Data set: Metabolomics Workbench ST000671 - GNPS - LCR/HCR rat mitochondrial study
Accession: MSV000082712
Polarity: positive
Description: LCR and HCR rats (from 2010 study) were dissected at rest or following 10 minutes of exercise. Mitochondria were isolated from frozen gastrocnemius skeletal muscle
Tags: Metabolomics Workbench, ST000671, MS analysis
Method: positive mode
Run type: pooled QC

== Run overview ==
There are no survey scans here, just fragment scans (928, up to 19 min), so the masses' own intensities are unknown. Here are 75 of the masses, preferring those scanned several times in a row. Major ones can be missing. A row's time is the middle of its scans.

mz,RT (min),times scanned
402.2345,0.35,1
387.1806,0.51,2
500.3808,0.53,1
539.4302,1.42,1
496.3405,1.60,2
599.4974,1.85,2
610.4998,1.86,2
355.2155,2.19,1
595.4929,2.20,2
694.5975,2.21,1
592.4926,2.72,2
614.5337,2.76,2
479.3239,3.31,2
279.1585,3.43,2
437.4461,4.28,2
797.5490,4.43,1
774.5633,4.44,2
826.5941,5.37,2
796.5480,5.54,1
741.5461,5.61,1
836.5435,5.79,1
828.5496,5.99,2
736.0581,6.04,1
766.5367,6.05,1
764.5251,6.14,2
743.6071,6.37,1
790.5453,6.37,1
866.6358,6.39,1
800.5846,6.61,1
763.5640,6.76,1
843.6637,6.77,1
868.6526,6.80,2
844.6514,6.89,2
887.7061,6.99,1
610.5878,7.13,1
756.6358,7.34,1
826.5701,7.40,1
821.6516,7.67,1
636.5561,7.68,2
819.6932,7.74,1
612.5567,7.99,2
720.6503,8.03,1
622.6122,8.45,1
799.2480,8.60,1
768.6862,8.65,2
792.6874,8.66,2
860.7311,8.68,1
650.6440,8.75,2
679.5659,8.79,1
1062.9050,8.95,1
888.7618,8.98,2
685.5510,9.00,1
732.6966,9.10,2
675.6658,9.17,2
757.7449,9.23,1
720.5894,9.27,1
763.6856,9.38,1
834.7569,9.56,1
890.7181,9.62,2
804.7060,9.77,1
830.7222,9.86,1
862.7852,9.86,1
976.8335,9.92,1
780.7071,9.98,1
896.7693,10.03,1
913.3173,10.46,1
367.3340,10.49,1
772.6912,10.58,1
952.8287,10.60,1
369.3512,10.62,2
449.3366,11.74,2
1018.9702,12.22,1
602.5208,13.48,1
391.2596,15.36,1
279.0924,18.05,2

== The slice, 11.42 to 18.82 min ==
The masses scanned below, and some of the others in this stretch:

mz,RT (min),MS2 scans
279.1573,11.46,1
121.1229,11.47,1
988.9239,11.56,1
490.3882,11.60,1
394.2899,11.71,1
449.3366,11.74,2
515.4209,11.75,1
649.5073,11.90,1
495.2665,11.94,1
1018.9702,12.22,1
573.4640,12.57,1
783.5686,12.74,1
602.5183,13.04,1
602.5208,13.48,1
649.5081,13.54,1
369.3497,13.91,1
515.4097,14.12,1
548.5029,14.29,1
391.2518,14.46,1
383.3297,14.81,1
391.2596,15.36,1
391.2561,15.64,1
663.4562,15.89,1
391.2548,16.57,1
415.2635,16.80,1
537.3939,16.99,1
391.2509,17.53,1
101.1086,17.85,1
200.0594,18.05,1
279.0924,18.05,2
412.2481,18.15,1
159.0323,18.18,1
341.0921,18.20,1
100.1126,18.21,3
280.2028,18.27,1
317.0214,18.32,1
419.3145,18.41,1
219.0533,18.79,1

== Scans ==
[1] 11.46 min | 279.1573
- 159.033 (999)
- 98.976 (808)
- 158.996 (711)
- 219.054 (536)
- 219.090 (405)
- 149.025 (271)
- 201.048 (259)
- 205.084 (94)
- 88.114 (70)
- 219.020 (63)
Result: Reads as calcium adduct ion (CaC10H27N2O4+).

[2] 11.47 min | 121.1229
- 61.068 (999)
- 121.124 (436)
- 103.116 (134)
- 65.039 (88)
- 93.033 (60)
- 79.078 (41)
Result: Ion formula probably C6H17O2+. Some main peaks are unassigned, so the spectrum may be mixed.

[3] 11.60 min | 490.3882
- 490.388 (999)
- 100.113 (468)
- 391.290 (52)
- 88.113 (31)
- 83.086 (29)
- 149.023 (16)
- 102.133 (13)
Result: By mass alone: 88.113 C5H14N+, 83.086 C6H11+.

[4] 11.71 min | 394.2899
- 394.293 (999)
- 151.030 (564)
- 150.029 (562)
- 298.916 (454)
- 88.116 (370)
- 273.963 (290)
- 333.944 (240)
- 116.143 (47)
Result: By mass alone: 150.029 C6H4N3O2+, 116.143 C7H18N+.

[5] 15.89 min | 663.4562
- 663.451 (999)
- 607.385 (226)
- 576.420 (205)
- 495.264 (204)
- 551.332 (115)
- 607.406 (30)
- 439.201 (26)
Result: Ion formula C42H64O4P+; adduct and structure open.

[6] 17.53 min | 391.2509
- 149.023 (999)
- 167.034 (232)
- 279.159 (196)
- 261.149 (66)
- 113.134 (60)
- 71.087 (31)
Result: Tentative formulas, best first: C20H39O5S+ 0.17. By mass alone: 113.134 C8H17+.

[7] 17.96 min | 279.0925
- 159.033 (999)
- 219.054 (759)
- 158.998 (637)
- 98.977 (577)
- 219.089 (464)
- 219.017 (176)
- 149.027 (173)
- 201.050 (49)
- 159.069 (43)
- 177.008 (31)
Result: Reads as metal adduct ion.

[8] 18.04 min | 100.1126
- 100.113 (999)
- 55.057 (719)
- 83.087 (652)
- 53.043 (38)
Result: Ion formula C6H14N+; adduct and structure open.

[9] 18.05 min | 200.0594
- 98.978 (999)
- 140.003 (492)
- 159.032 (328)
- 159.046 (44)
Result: Reads as calcium adduct ion (CaC7H14NO3+).

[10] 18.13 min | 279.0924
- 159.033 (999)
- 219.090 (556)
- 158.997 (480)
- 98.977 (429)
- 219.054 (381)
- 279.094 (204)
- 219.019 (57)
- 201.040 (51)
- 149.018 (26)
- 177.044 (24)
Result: Reads as metal adduct ion.

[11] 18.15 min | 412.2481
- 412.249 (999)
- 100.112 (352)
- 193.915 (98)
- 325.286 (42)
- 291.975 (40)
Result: Likely formula C25H33NO4 ([M+H]+, ion C25H34NO4+).
Fragment ions: 412.249 precursor; 100.112 C6H14N+

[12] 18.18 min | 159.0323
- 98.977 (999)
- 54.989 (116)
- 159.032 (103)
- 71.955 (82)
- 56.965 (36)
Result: Reads as inorganic or metal-containing ion.

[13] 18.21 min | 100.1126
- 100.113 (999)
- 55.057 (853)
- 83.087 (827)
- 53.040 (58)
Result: Ion formula C6H14N+; adduct and structure open.

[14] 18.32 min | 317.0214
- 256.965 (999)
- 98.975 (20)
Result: Reads as inorganic or metal-containing ion. This scan alone may not settle the call.

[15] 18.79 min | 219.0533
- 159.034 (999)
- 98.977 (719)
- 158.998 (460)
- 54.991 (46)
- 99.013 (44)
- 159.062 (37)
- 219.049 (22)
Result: Reads as metal adduct ion.

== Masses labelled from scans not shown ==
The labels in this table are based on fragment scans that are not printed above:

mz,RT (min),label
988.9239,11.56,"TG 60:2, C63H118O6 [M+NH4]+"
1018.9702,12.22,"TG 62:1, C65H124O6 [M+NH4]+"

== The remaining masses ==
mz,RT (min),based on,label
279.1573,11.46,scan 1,probably a calcium adduct ion
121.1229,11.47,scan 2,tentatively C6H17O2+ (the spectrum may be mixed)
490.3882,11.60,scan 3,unknown
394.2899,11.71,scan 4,unknown
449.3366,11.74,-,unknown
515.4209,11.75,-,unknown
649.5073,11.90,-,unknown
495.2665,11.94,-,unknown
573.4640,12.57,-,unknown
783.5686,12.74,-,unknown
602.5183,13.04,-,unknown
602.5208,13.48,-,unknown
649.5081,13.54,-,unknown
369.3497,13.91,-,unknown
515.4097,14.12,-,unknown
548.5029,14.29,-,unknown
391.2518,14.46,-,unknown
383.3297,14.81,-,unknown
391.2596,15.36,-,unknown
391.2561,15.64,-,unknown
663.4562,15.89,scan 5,probably C42H64O4P+
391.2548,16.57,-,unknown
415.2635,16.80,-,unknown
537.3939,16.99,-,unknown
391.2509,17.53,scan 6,unknown
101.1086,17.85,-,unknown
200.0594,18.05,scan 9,probably a calcium adduct ion
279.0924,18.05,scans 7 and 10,probably a metal adduct ion
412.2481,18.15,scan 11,probably C25H33NO4 [M+H]+
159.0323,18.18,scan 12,probably an inorganic or metal-containing ion
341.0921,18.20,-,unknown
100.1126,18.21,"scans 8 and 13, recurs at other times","probably C6H14N+ (perhaps background, or a peak's tail)"
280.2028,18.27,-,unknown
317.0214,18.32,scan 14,probably an inorganic or metal-containing ion
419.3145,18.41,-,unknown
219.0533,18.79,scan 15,probably a metal adduct ion